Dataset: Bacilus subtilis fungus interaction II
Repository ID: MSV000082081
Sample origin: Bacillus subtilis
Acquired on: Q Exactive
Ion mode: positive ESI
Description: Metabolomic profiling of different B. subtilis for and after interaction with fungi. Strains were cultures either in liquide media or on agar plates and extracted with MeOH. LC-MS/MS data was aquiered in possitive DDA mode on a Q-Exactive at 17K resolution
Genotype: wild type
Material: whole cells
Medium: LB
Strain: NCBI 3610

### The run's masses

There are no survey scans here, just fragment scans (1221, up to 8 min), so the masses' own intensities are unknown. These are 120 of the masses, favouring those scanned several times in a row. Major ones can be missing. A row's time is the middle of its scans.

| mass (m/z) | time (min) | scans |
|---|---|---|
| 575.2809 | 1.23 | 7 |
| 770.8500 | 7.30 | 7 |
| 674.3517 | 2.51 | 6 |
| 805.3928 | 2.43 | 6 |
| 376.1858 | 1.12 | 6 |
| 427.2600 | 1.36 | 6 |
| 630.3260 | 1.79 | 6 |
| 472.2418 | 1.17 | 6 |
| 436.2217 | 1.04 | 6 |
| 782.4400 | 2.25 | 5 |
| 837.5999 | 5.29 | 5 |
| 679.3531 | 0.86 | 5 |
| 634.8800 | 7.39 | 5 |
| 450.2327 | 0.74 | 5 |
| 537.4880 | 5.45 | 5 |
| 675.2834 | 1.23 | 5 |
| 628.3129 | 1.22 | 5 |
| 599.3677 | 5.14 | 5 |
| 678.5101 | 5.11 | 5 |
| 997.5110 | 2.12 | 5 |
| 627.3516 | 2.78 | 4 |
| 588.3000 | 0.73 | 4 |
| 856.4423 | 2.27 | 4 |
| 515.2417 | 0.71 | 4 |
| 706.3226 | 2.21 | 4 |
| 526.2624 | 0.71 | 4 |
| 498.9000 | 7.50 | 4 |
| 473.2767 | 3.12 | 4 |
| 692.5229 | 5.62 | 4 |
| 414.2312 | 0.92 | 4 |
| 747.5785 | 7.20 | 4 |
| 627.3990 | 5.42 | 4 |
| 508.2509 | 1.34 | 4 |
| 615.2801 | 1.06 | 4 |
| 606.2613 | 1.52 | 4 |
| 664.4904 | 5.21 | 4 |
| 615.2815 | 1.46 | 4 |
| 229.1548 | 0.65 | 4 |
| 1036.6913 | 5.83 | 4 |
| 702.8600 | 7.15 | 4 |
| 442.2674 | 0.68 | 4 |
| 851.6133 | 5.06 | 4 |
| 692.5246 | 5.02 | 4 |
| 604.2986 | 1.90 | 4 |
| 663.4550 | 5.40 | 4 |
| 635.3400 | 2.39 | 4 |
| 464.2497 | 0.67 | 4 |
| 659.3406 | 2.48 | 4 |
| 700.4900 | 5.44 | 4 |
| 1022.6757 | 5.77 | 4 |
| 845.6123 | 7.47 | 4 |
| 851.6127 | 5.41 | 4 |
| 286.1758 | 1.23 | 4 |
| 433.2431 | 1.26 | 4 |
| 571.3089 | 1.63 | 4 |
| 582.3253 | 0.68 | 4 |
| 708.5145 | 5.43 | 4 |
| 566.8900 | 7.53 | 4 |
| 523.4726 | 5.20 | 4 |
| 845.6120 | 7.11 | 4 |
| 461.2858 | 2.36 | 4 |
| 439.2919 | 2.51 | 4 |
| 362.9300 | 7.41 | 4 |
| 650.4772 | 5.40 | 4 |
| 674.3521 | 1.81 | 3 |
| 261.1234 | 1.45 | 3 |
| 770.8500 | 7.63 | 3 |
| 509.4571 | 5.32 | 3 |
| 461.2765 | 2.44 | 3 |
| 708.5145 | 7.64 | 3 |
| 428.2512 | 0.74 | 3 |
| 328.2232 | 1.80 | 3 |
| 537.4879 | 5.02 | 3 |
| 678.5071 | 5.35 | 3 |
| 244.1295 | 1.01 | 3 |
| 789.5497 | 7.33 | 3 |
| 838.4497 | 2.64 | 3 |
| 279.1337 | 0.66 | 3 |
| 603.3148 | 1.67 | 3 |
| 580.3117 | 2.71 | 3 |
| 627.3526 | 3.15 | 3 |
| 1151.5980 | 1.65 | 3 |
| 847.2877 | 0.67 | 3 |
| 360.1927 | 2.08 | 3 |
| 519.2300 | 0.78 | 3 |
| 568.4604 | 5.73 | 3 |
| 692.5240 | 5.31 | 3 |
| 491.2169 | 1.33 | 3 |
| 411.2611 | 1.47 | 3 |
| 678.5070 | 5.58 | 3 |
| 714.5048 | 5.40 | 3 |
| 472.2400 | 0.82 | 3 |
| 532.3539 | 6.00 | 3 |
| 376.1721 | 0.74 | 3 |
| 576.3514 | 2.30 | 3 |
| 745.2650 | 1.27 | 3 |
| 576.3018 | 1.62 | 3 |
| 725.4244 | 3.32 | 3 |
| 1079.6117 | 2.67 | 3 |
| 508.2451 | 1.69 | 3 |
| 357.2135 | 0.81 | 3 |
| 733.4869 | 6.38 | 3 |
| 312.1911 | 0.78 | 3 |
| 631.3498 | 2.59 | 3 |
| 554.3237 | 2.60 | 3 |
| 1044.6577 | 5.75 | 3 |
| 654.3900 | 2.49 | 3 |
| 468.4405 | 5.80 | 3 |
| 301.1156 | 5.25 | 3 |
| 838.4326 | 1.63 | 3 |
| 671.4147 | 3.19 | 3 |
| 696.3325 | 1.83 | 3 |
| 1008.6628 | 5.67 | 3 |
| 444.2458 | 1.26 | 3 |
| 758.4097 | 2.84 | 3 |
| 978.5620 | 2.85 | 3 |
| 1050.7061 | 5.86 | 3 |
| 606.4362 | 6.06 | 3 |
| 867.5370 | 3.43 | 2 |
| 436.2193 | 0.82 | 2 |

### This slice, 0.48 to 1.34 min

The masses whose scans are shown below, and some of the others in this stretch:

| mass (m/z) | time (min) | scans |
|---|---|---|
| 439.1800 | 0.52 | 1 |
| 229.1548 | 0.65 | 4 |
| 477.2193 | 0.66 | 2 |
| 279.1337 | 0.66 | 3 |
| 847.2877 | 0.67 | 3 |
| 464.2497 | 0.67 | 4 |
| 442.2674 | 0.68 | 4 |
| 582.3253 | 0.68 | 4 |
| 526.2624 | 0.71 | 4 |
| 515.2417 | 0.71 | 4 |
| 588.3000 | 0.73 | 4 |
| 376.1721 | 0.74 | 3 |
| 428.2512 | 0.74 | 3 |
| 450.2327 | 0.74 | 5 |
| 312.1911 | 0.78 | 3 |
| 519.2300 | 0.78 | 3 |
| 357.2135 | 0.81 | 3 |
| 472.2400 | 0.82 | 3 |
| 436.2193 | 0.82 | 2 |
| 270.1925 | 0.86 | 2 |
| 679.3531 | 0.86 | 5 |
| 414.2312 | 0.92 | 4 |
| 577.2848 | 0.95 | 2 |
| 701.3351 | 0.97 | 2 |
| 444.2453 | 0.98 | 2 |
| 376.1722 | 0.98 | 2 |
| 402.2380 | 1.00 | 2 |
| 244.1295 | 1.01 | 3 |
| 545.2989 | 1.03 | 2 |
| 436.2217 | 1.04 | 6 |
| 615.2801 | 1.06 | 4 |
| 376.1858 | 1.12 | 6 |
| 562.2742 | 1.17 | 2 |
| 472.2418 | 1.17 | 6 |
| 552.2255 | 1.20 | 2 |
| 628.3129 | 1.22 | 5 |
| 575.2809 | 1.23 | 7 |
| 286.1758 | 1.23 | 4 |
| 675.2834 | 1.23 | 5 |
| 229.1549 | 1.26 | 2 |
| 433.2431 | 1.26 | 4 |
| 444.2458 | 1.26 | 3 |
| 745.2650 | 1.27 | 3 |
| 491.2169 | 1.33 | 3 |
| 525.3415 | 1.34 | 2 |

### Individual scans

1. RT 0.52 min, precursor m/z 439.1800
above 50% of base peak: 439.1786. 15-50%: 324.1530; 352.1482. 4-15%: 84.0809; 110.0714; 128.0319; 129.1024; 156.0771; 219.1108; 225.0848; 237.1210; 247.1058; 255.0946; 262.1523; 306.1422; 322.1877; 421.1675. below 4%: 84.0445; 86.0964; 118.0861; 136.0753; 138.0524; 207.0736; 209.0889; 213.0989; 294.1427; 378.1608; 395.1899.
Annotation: Best ion formula, uncertain: C17H28N4NaO8+. Estimated probability 0.59.
Assigned peaks: 84.0809 C5H10N+; 86.0964 C5H12N+; 110.0714 C5H8N3+; 118.0861 C5H12NO2+; 128.0319 C3H7NNaO3+; 129.1024 C6H13N2O+; 138.0524 C5H9NNaO2+; 156.0771 C6H10N3O2+; 219.1108 C10H16N2NaO2+; 225.0848 C8H14N2NaO4+; 247.1058 C11H16N2NaO3+; 262.1523 C12H21N3NaO2+; 306.1422 C13H21N3NaO4+; 322.1877 C14H28NO7+; 324.1530 C13H23N3NaO5+; 352.1482 C14H23N3NaO6+ (loss of C3H5NO2); 421.1675 C17H26N4NaO7+ (loss of H2O); 439.1786 C17H28N4NaO8+ (precursor)

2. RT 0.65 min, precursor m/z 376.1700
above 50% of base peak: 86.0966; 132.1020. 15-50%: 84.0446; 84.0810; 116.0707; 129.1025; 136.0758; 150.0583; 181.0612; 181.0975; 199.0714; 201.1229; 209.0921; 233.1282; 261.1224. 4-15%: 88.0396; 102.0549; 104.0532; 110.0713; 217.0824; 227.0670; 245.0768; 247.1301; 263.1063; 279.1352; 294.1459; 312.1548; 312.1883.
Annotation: C15H26N3O8+; most likely C15H25N3O8 as [M+H]+. No structure assigned. Estimated probability 0.88.
Assigned peaks: 84.0446 C4H6NO+; 84.0810 C5H10N+; 86.0966 C5H12N+; 88.0396 C3H6NO2+; 102.0549 C4H8NO2+; 110.0713 C5H8N3+; 116.0707 C5H10NO2+; 129.1025 C6H13N2O+; 132.1020 C6H14NO2+; 136.0758 C8H10NO+; 181.0612 C8H9N2O3+; 181.0975 C9H13N2O2+; 199.0714 C8H11N2O4+; 201.1229 C9H17N2O3+; 209.0921 C10H13N2O3+; 217.0824 C8H13N2O5+; 227.0670 C9H11N2O5+; 233.1282 C13H17N2O2+; 245.0768 C9H13N2O6+; 247.1301 C10H19N2O5+; 261.1224 C14H17N2O3+; 279.1352 C14H19N2O4+; 294.1459 C14H20N3O4+; 312.1548 C14H22N3O5+ (loss of CH2O2 + H2O)

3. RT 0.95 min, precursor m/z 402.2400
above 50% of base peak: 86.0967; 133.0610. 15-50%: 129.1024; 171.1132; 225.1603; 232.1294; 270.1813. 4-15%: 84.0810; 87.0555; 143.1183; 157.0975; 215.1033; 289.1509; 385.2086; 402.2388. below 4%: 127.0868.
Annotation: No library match. Formula candidates: C22H32N3O4+, score 0.08. By mass alone: 157.0975 C7H13N2O2+, 143.1183 C7H15N2O+, 87.0555 C3H7N2O+, 86.0967 C5H12N+, 84.0810 C5H10N+. Commonly read as 86.0967 (leucine or isoleucine immonium), though other structures fit.

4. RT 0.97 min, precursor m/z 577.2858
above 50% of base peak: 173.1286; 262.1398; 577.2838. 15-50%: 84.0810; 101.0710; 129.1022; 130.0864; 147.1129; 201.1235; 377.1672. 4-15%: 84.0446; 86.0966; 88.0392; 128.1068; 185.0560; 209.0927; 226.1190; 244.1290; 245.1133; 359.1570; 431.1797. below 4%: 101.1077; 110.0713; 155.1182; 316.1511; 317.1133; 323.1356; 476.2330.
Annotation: C23H41N6O11+; most likely C23H40N6O11 as [M+H]+. No structure assigned. Estimated probability 0.90. Class: Carboxylic acids and derivatives. A better scan would help confirm this.
Chance of each structure for C23H40N6O11 [M+H]+: CC(C)C(NC(=O)C(N)C(C)O)C(=O)NC(CC(=O)O)C(=O)NC(CC(=O)O)C(=O)NC(CCCCN)C(=O)O (in silico), p=0.11; not listed, p=0.89
Assigned peaks: 84.0446 C4H6NO+; 84.0810 C5H10N+; 86.0966 C5H12N+; 88.0392 C3H6NO2+; 101.0710 C4H9N2O+; 128.1068 C7H14NO+; 129.1022 C6H13N2O+; 130.0864 C6H12NO2+; 147.1129 C6H15N2O2+; 173.1286 C8H17N2O2+; 185.0560 C7H9N2O4+; 201.1235 C9H17N2O3+; 209.0927 C10H13N2O3+; 226.1190 C10H16N3O3+; 244.1290 C10H18N3O4+; 245.1133 C10H17N2O5+; 262.1398 C10H20N3O5+; 377.1672 C14H25N4O8+; 577.2838 C23H41N6O11+ (precursor)

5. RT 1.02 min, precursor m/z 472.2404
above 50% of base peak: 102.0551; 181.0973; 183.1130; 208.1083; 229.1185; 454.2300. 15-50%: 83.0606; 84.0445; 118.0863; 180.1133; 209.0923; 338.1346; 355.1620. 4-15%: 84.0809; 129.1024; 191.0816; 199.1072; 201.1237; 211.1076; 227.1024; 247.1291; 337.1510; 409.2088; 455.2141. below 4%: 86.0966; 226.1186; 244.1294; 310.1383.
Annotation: C20H34N5O8+; most likely C20H33N5O8 as [M+H]+. No structure assigned. Estimated probability 0.72.
Chance of each structure for C20H33N5O8 [M+H]+: CC(C)C(NC(=O)C(CCC(=O)O)NC(=O)C1CCCN1C(=O)C(N)CCC(N)=O)C(=O)O (in silico), p=0.13; CC(C)C(NC(=O)C(CCC(=O)O)NC(=O)C(CCC(N)=O)NC(=O)C1CCCN1)C(=O)O (in silico), p=0.03; not listed, p=0.84
Assigned peaks: 83.0606 C4H7N2+; 84.0445 C4H6NO+; 84.0809 C5H10N+; 102.0551 C4H8NO2+; 118.0863 C5H12NO2+; 129.1024 C6H13N2O+; 180.1133 C9H14N3O+; 181.0973 C9H13N2O2+; 183.1130 C9H15N2O2+; 191.0816 C10H11N2O2+; 199.1072 C9H15N2O3+; 201.1237 C9H17N2O3+; 208.1083 C10H14N3O2+; 209.0923 C10H13N2O3+; 211.1076 C10H15N2O3+; 227.1024 C10H15N2O4+; 229.1185 C10H17N2O4+; 247.1291 C10H19N2O5+; 337.1510 C15H21N4O5+; 338.1346 C15H20N3O6+; 355.1620 C15H23N4O6+; 409.2088 C19H29N4O6+ (loss of CH5NO2); 454.2300 C20H32N5O7+ (loss of H2O); 455.2141 C20H31N4O8+ (loss of NH3)

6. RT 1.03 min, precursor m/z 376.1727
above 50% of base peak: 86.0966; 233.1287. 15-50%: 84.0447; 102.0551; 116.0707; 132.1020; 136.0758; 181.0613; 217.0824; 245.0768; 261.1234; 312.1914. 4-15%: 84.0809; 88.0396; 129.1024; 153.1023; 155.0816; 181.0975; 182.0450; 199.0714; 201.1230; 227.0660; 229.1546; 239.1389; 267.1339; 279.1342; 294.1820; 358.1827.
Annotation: C15H26N3O8+; most likely C15H25N3O8 as [M+H]+. No structure assigned. Estimated probability 0.89.
Assigned peaks: 84.0447 C4H6NO+; 84.0809 C5H10N+; 86.0966 C5H12N+; 88.0396 C3H6NO2+; 102.0551 C4H8NO2+; 116.0707 C5H10NO2+; 129.1024 C6H13N2O+; 132.1020 C6H14NO2+; 136.0758 C8H10NO+; 153.1023 C8H13N2O+; 155.0816 C7H11N2O2+; 181.0613 C8H9N2O3+; 181.0975 C9H13N2O2+; 182.0450 C8H8NO4+; 199.0714 C8H11N2O4+; 201.1230 C9H17N2O3+; 217.0824 C8H13N2O5+; 227.0660 C9H11N2O5+; 229.1546 C11H21N2O3+; 233.1287 C13H17N2O2+; 239.1389 C12H19N2O3+; 245.0768 C9H13N2O6+; 261.1234 C14H17N2O3+; 267.1339 C13H19N2O4+; 279.1342 C14H19N2O4+

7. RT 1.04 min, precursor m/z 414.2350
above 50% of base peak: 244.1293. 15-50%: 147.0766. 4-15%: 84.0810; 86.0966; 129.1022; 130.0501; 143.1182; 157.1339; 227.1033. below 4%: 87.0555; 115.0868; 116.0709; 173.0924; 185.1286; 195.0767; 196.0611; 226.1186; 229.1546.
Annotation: C18H32N5O6+; most likely C18H31N5O6 as [M+H]+. No structure assigned. Estimated probability 0.85. Class: Polypeptides. A better scan would help confirm this.
Assigned peaks: 84.0810 C5H10N+; 86.0966 C5H12N+; 129.1022 C6H13N2O+; 130.0501 C5H8NO3+; 143.1182 C7H15N2O+; 147.0766 C5H11N2O3+; 157.1339 C8H17N2O+; 227.1033 C10H15N2O4+; 244.1293 C10H18N3O4+

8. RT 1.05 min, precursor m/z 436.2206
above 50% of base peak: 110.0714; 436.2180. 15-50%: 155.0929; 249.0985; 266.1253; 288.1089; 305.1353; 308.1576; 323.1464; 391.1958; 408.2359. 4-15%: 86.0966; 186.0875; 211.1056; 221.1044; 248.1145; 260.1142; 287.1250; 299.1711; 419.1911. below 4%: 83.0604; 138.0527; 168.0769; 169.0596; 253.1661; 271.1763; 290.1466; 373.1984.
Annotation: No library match. No formula scored well. By mass alone: 86.0966 C5H12N+.

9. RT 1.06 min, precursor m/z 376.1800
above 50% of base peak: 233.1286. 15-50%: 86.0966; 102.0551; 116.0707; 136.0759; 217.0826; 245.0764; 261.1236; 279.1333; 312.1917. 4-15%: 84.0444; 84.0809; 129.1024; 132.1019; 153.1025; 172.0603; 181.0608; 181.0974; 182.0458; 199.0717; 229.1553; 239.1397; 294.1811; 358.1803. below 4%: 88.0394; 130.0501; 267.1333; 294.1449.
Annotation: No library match. No formula scored well. By mass alone: 153.1025 C8H13N2O+, 136.0759 C8H10NO+, 116.0707 C5H10NO2+, 102.0551 C4H8NO2+, 86.0966 C5H12N+, 84.0809 C5H10N+, 84.0444 C4H6NO+. Commonly read as 136.0759 (tyrosine immonium), 86.0966 (leucine or isoleucine immonium), though other structures fit.

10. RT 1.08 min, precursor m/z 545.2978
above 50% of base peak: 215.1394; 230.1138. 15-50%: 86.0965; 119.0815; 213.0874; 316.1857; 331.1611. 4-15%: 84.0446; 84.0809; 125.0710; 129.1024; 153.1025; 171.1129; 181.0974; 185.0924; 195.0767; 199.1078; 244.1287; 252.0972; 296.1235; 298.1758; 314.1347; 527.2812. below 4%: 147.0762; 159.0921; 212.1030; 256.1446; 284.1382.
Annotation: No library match. No formula scored well. By mass alone: 153.1025 C8H13N2O+, 119.0815 C4H11N2O2+, 86.0965 C5H12N+, 84.0809 C5H10N+, 84.0446 C4H6NO+. Commonly read as 86.0965 (leucine or isoleucine immonium), though other structures fit.

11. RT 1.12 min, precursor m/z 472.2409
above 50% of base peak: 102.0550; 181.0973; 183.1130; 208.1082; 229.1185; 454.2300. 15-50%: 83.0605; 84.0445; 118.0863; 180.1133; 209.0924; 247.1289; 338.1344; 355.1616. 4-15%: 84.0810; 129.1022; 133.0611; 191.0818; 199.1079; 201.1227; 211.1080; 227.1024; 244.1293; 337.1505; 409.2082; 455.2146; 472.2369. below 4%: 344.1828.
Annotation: C20H34N5O8+; most likely C20H33N5O8 as [M+H]+. No structure assigned. Estimated probability 0.72.
Chance of each structure for C20H33N5O8 [M+H]+: CC(C)C(NC(=O)C(CCC(=O)O)NC(=O)C1CCCN1C(=O)C(N)CCC(N)=O)C(=O)O (in silico), p=0.13; CC(C)C(NC(=O)C(CCC(=O)O)NC(=O)C(CCC(N)=O)NC(=O)C1CCCN1)C(=O)O (in silico), p=0.03; not listed, p=0.84
Assigned peaks: 83.0605 C4H7N2+; 84.0445 C4H6NO+; 84.0810 C5H10N+; 102.0550 C4H8NO2+; 118.0863 C5H12NO2+; 129.1022 C6H13N2O+; 133.0611 C4H9N2O3+; 180.1133 C9H14N3O+; 181.0973 C9H13N2O2+; 183.1130 C9H15N2O2+; 191.0818 C10H11N2O2+; 199.1079 C9H15N2O3+; 201.1227 C9H17N2O3+; 208.1082 C10H14N3O2+; 209.0924 C10H13N2O3+; 211.1080 C10H15N2O3+; 227.1024 C10H15N2O4+; 229.1185 C10H17N2O4+; 244.1293 C10H18N3O4+; 247.1289 C10H19N2O5+; 337.1505 C15H21N4O5+; 338.1344 C15H20N3O6+; 355.1616 C15H23N4O6+; 409.2082 C19H29N4O6+ (loss of CH5NO2); 454.2300 C20H32N5O7+ (loss of H2O); 455.2146 C20H31N4O8+ (loss of NH3); 472.2369 C20H34N5O8+ (precursor)

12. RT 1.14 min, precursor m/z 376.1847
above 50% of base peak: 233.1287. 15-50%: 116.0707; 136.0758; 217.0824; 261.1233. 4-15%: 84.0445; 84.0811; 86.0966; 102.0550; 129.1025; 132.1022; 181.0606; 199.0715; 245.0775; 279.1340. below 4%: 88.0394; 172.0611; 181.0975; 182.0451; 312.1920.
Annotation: [M+H]+ of C19H25N3O5; a weak lead is Pro-Tyr-Pro, O=C(NC(Cc1ccc(O)cc1)C(=O)N1CCCC1C(=O)O)C1CCCN1 or something close to it. Estimated probability 0.69.
Assigned peaks: 84.0445 C4H6NO+; 84.0811 C5H10N+; 86.0966 C5H12N+; 102.0550 C4H8NO2+; 116.0707 C5H10NO2+; 129.1025 C6H13N2O+; 132.1022 C6H14NO2+; 136.0758 C8H10NO+; 181.0606 C8H9N2O3+; 199.0715 C8H11N2O4+; 217.0824 C8H13N2O5+; 233.1287 C13H17N2O2+; 261.1233 C14H17N2O3+; 279.1340 C14H19N2O4+ (loss of C5H7NO)

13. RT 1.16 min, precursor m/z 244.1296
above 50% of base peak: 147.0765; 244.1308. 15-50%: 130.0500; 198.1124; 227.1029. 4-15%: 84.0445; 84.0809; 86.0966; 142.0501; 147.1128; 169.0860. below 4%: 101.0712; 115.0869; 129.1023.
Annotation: [M+H]+ of C10H17N3O4; a weak lead is Pro-Gln, NC(=O)CCC(NC(=O)C1CCCN1)C(=O)O or something close to it. Estimated probability 0.66. Class: Carboxylic acids and derivatives.
Assigned peaks: 84.0445 C4H6NO+; 84.0809 C5H10N+; 86.0966 C5H12N+; 130.0500 C5H8NO3+; 142.0501 C6H8NO3+; 147.0765 C5H11N2O3+ (loss of C5H7NO); 147.1128 C6H15N2O2+ (loss of C4H3NO2); 169.0860 C9H13O3+ (loss of CH5N3O); 227.1029 C10H15N2O4+ (loss of NH3); 244.1308 C10H18N3O4+ (precursor)

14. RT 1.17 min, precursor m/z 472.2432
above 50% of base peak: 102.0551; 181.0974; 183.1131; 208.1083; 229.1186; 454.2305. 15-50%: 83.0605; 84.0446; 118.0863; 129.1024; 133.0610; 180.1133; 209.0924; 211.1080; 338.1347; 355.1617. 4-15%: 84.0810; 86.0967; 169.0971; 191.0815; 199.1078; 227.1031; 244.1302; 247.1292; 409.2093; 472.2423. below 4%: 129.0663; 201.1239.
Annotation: Best ion formula, uncertain: C20H34N5O8+. A better scan would help confirm this. Estimated probability 0.70.
Assigned peaks: 83.0605 C4H7N2+; 84.0446 C4H6NO+; 84.0810 C5H10N+; 86.0967 C5H12N+; 102.0551 C4H8NO2+; 118.0863 C5H12NO2+; 129.1024 C6H13N2O+; 133.0610 C4H9N2O3+; 169.0971 C8H13N2O2+; 180.1133 C9H14N3O+; 181.0974 C9H13N2O2+; 183.1131 C9H15N2O2+; 191.0815 C10H11N2O2+; 199.1078 C9H15N2O3+; 208.1083 C10H14N3O2+; 209.0924 C10H13N2O3+; 211.1080 C10H15N2O3+; 227.1031 C10H15N2O4+; 229.1186 C10H17N2O4+; 244.1302 C10H18N3O4+; 247.1292 C10H19N2O5+; 338.1347 C15H20N3O6+; 355.1617 C15H23N4O6+; 409.2093 C19H29N4O6+ (loss of CH5NO2); 454.2305 C20H32N5O7+ (loss of H2O); 472.2423 C20H34N5O8+ (precursor)

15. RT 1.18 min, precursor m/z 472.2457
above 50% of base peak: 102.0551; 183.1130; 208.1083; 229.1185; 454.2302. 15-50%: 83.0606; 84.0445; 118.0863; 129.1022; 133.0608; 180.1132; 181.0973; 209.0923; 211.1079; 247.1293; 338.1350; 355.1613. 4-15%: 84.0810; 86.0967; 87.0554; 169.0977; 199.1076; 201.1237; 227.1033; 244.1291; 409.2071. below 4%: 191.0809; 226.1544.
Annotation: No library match. No formula scored well. By mass alone: 118.0863 C5H12NO2+, 102.0551 C4H8NO2+, 87.0554 C3H7N2O+, 86.0967 C5H12N+, 84.0810 C5H10N+, 84.0445 C4H6NO+, 83.0606 C4H7N2+. Commonly read as 84.0445 (glutamate or glutamine fragment), though other structures fit.

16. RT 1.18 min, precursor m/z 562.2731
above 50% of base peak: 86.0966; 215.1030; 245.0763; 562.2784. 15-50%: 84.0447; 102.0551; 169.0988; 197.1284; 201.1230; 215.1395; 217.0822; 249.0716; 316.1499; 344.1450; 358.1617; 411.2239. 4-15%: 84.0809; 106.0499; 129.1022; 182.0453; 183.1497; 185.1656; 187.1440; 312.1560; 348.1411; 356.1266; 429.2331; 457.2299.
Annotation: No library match. No formula scored well. By mass alone: 106.0499 C3H8NO3+, 102.0551 C4H8NO2+, 86.0966 C5H12N+, 84.0809 C5H10N+, 84.0447 C4H6NO+. Commonly read as 86.0966 (leucine or isoleucine immonium), 84.0447 (glutamate or glutamine fragment), though other structures fit.

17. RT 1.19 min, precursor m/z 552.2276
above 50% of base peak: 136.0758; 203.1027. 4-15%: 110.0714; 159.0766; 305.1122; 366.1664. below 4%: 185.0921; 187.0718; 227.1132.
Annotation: [M+H]+ of C24H33N5O10; a weak lead is CC(NC(=O)C(N)CC(=O)O)C(=O)NC(Cc1ccc(O)cc1)C(=O)N1CCCC1C(=O)NC(CO)C(=O)O or something close to it. Estimated probability 0.54. Class: Polypeptides.
Assigned peaks: 110.0714 C5H8N3+; 136.0758 C8H10NO+; 159.0766 C6H11N2O3+; 203.1027 C8H15N2O4+; 366.1664 C17H24N3O6+

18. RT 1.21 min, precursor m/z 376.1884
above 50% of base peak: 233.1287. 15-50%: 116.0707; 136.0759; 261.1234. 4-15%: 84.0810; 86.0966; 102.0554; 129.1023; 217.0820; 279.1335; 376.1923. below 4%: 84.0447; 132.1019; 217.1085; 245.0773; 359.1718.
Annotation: Likely Pro-Tyr-Pro, O=C(NC(Cc1ccc(O)cc1)C(=O)N1CCCC1C(=O)O)C1CCCN1 or a close isomer (C19H25N3O5, [M+H]+). Estimated probability 0.72.
Assigned peaks: 84.0810 C5H10N+; 86.0966 C5H12N+; 102.0554 C4H8NO2+; 116.0707 C5H10NO2+; 129.1023 C6H13N2O+; 136.0759 C8H10NO+; 217.0820 C8H13N2O5+; 233.1287 C13H17N2O2+; 261.1234 C14H17N2O3+; 279.1335 C14H19N2O4+ (loss of C5H7NO)

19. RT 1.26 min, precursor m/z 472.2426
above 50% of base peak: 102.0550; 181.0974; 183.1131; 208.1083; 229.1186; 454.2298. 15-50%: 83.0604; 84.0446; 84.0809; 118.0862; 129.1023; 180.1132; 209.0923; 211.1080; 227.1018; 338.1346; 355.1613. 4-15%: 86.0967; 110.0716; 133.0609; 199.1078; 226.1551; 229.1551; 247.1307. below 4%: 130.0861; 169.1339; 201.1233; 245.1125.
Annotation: Best ion formula, uncertain: C20H34N5O8+. A better scan would help confirm this. Estimated probability 0.70.
Assigned peaks: 83.0604 C4H7N2+; 84.0446 C4H6NO+; 84.0809 C5H10N+; 86.0967 C5H12N+; 102.0550 C4H8NO2+; 110.0716 C5H8N3+; 118.0862 C5H12NO2+; 129.1023 C6H13N2O+; 133.0609 C4H9N2O3+; 180.1132 C9H14N3O+; 181.0974 C9H13N2O2+; 183.1131 C9H15N2O2+; 199.1078 C9H15N2O3+; 208.1083 C10H14N3O2+; 209.0923 C10H13N2O3+; 211.1080 C10H15N2O3+; 226.1551 C11H20N3O2+; 229.1186 C10H17N2O4+; 229.1551 C11H21N2O3+; 247.1307 C13H17N3O2+•; 338.1346 C15H20N3O6+; 355.1613 C15H23N4O6+; 454.2298 C20H32N5O7+ (loss of H2O)

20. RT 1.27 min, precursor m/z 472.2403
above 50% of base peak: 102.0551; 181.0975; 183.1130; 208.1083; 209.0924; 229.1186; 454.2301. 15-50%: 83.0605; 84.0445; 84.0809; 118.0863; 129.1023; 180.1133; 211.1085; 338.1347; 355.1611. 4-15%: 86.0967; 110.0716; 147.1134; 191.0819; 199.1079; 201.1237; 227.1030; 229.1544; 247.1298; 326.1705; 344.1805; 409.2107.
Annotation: C20H34N5O8+; most likely C20H33N5O8 as [M+H]+. No structure assigned. Estimated probability 0.71.
Chance of each structure for C20H33N5O8 [M+H]+: CC(C)C(NC(=O)C(CCC(=O)O)NC(=O)C1CCCN1C(=O)C(N)CCC(N)=O)C(=O)O (in silico), p=0.13; CC(C)C(NC(=O)C(CCC(=O)O)NC(=O)C(CCC(N)=O)NC(=O)C1CCCN1)C(=O)O (in silico), p=0.03; not listed, p=0.84
Assigned peaks: 83.0605 C4H7N2+; 84.0445 C4H6NO+; 84.0809 C5H10N+; 86.0967 C5H12N+; 102.0551 C4H8NO2+; 110.0716 C5H8N3+; 118.0863 C5H12NO2+; 129.1023 C6H13N2O+; 147.1134 C6H15N2O2+; 180.1133 C9H14N3O+; 181.0975 C9H13N2O2+; 183.1130 C9H15N2O2+; 191.0819 C10H11N2O2+; 199.1079 C9H15N2O3+; 201.1237 C9H17N2O3+; 208.1083 C10H14N3O2+; 209.0924 C10H13N2O3+; 211.1085 C10H15N2O3+; 227.1030 C10H15N2O4+; 229.1186 C10H17N2O4+; 229.1544 C11H21N2O3+; 247.1298 C10H19N2O5+; 326.1705 C15H24N3O5+; 338.1347 C15H20N3O6+; 344.1805 C15H26N3O6+; 355.1611 C15H23N4O6+; 409.2107 C19H29N4O6+ (loss of CH5NO2); 454.2301 C20H32N5O7+ (loss of H2O)

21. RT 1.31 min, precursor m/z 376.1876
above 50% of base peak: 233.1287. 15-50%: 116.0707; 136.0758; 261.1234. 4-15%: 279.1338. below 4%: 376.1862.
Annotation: Likely Pro-Tyr-Pro, O=C(NC(Cc1ccc(O)cc1)C(=O)N1CCCC1C(=O)O)C1CCCN1 or a close isomer (C19H25N3O5, [M+H]+). Estimated probability 0.73.
Assigned peaks: 116.0707 C5H10NO2+; 136.0758 C8H10NO+; 233.1287 C13H17N2O2+; 261.1234 C14H17N2O3+; 279.1338 C14H19N2O4+ (loss of C5H7NO); 376.1862 C19H26N3O5+ (precursor)

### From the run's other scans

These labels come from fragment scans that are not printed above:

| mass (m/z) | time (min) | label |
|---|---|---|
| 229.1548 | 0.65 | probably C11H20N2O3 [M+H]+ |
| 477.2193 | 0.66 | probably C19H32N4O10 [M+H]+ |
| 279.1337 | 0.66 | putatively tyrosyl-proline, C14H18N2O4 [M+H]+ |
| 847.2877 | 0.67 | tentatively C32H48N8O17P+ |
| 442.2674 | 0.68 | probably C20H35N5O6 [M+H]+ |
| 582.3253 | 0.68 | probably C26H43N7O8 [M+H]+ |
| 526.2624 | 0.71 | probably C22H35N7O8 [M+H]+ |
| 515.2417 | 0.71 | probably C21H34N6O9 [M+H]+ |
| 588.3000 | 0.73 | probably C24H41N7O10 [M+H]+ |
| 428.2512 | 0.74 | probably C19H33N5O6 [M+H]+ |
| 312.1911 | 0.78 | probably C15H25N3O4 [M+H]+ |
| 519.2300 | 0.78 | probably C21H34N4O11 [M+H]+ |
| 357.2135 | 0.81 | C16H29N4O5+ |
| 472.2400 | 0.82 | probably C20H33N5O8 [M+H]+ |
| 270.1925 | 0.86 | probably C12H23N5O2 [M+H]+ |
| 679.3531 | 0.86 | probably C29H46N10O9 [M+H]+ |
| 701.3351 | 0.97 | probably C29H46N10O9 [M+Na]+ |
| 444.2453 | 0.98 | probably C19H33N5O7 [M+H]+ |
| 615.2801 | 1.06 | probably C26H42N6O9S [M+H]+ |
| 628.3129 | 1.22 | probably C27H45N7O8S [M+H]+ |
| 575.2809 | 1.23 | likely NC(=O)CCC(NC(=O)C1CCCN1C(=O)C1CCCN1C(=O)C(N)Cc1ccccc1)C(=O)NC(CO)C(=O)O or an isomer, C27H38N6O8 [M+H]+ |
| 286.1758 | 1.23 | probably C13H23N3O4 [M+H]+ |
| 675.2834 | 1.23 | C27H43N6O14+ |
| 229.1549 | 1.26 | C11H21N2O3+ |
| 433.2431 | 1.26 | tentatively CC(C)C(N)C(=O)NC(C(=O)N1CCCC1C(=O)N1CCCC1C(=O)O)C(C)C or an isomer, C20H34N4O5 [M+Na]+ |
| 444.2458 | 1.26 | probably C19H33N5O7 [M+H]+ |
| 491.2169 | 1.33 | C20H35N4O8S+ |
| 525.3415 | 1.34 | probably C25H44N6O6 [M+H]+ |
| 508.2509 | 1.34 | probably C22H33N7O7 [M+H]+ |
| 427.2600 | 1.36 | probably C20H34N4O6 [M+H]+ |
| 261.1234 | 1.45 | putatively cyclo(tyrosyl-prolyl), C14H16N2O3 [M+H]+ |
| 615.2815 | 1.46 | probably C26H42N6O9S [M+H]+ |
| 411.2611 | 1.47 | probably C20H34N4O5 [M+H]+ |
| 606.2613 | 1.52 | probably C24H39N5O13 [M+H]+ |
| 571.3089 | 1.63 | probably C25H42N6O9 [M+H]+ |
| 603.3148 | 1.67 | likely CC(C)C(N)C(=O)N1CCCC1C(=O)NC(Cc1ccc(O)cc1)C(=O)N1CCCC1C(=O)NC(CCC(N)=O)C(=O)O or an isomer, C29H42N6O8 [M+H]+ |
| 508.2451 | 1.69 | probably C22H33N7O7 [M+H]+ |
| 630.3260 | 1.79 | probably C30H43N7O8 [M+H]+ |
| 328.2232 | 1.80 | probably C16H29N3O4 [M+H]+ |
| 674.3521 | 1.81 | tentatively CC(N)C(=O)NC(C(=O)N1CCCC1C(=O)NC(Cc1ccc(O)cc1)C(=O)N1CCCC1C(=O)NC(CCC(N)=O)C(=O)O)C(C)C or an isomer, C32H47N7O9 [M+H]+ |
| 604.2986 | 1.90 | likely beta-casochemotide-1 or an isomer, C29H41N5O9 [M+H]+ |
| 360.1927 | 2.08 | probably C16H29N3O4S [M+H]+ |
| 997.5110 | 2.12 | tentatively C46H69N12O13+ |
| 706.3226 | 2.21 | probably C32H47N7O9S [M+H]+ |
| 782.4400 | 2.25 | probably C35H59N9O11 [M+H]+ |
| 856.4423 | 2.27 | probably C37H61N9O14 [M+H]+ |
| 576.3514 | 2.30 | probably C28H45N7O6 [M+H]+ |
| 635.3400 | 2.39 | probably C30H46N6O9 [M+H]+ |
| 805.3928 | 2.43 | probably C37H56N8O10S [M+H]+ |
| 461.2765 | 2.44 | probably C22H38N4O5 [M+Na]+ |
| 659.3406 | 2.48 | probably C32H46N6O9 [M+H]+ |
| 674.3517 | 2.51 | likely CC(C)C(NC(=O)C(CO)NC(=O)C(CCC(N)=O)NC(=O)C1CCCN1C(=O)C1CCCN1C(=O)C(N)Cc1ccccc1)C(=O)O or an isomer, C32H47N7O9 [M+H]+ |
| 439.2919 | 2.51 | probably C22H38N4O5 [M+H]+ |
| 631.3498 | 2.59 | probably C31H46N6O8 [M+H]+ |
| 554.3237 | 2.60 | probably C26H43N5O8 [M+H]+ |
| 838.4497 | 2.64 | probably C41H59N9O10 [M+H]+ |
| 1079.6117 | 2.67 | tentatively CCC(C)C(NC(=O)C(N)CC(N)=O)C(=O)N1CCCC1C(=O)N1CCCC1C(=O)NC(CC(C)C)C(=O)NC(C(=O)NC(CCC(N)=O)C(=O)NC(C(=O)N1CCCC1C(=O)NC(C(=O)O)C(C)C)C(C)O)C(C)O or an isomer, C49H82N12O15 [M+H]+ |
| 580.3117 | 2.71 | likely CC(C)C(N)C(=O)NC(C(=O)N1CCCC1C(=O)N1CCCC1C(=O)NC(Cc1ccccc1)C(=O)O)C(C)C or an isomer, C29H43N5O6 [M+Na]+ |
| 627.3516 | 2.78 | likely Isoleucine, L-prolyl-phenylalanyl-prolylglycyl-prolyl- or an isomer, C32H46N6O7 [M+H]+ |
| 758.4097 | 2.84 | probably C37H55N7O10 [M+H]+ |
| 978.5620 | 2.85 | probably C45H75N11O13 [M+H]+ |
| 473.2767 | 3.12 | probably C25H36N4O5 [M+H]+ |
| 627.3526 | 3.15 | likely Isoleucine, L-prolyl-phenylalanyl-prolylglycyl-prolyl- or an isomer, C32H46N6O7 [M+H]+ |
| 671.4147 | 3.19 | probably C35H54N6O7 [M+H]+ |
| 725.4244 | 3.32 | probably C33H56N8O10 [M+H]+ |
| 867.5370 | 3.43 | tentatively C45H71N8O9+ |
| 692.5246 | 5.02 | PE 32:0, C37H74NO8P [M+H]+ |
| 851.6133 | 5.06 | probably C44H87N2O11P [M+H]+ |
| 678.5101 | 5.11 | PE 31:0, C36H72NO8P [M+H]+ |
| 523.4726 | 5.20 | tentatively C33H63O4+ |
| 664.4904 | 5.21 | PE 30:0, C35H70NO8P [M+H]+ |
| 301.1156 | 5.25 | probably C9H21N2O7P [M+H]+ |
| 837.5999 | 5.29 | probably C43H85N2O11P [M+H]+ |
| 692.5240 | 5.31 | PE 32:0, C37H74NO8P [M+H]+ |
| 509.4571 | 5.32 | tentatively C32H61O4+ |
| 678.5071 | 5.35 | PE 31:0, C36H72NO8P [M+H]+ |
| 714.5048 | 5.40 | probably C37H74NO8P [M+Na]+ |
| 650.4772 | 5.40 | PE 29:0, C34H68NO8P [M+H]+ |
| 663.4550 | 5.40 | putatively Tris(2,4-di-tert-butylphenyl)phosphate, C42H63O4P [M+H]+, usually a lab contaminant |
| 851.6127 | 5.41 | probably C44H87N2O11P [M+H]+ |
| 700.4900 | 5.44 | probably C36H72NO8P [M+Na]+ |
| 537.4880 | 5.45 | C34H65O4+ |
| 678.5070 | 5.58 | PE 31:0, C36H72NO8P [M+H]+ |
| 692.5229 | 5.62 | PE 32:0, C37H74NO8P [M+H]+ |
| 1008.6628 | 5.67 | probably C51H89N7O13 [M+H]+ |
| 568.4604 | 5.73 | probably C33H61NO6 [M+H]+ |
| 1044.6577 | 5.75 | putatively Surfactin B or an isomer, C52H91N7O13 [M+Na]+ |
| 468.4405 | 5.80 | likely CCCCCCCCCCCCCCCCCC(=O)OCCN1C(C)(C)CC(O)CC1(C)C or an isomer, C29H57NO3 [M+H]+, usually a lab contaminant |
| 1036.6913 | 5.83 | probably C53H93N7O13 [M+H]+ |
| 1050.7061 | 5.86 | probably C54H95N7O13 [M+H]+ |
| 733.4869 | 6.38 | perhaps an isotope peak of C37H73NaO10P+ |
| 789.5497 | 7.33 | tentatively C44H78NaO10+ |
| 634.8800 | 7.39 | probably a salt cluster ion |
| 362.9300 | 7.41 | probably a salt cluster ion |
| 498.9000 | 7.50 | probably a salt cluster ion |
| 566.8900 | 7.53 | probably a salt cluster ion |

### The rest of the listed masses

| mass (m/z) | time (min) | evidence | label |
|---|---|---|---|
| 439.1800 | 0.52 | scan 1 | tentatively C17H28N4NaO8+ |
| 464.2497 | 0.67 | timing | probably [M+Na]+ of the molecule that gives 442.2674 (C20H35N5O6) |
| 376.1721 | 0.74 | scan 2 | probably C15H25N3O8 [M+H]+ |
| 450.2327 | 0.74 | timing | probably [M+Na]+ of the molecule that gives 428.2512 (C19H33N5O6) |
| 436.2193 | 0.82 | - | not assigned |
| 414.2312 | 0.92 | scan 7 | probably C18H31N5O6 [M+H]+ |
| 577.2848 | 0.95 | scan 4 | probably C23H40N6O11 [M+H]+ |
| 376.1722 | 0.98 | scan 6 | probably C15H25N3O8 [M+H]+ |
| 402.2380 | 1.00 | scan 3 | not assigned |
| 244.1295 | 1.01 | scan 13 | tentatively Pro-Gln or an isomer, C10H17N3O4 [M+H]+ |
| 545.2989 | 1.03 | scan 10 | not assigned |
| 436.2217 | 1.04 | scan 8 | not assigned |
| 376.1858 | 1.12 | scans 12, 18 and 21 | likely Pro-Tyr-Pro or an isomer, C19H25N3O5 [M+H]+ |
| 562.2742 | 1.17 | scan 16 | not assigned |
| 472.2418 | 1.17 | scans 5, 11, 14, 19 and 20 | probably C20H33N5O8 [M+H]+ |
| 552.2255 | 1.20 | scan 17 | tentatively CC(NC(=O)C(N)CC(=O)O)C(=O)NC(Cc1ccc(O)cc1)C(=O)N1CCCC1C(=O)NC(CO)C(=O)O or an isomer, C24H33N5O10 [M+H]+ |
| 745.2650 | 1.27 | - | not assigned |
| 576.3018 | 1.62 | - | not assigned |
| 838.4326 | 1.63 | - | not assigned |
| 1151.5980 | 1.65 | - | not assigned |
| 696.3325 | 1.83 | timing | probably [M+Na]+ of the molecule that gives 674.3521 (C32H47N7O9) |
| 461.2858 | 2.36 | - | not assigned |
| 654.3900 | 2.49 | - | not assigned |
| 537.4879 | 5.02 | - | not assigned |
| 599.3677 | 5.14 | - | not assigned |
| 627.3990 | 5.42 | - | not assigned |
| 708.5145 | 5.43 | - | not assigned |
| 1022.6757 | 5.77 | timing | probably [M+H]+ of the molecule that gives 1044.6577 (putatively Surfactin B or an isomer) |
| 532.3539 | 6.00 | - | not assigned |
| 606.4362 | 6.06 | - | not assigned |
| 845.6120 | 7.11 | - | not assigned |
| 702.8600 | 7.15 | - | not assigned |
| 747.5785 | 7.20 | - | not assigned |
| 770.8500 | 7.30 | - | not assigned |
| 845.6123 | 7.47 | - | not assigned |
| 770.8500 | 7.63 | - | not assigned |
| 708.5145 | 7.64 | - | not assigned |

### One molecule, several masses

- At 0.68 min, 2 masses probably come from one molecule, C20H35N5O6: 442.2674 [M+H]+ and 464.2497 [M+Na]+.
- At 0.74 min, 2 masses probably come from one molecule, C19H33N5O6: 428.2512 [M+H]+ and 450.2327 [M+Na]+.
- At 1.81 min, 2 masses probably come from one molecule, tentatively CC(N)C(=O)NC(C(=O)N1CCCC1C(=O)NC(Cc1ccc(O)cc1)C(=O)N1CCCC1C(=O)NC(CCC(N)=O)C(=O)O)C(C)C or an isomer (C32H47N7O9): 674.3521 [M+H]+ and 696.3325 [M+Na]+.
- At 5.75 min, 2 masses probably come from one molecule, putatively Surfactin B or an isomer (C52H91N7O13): 1044.6577 [M+Na]+ and 1022.6757 [M+H]+.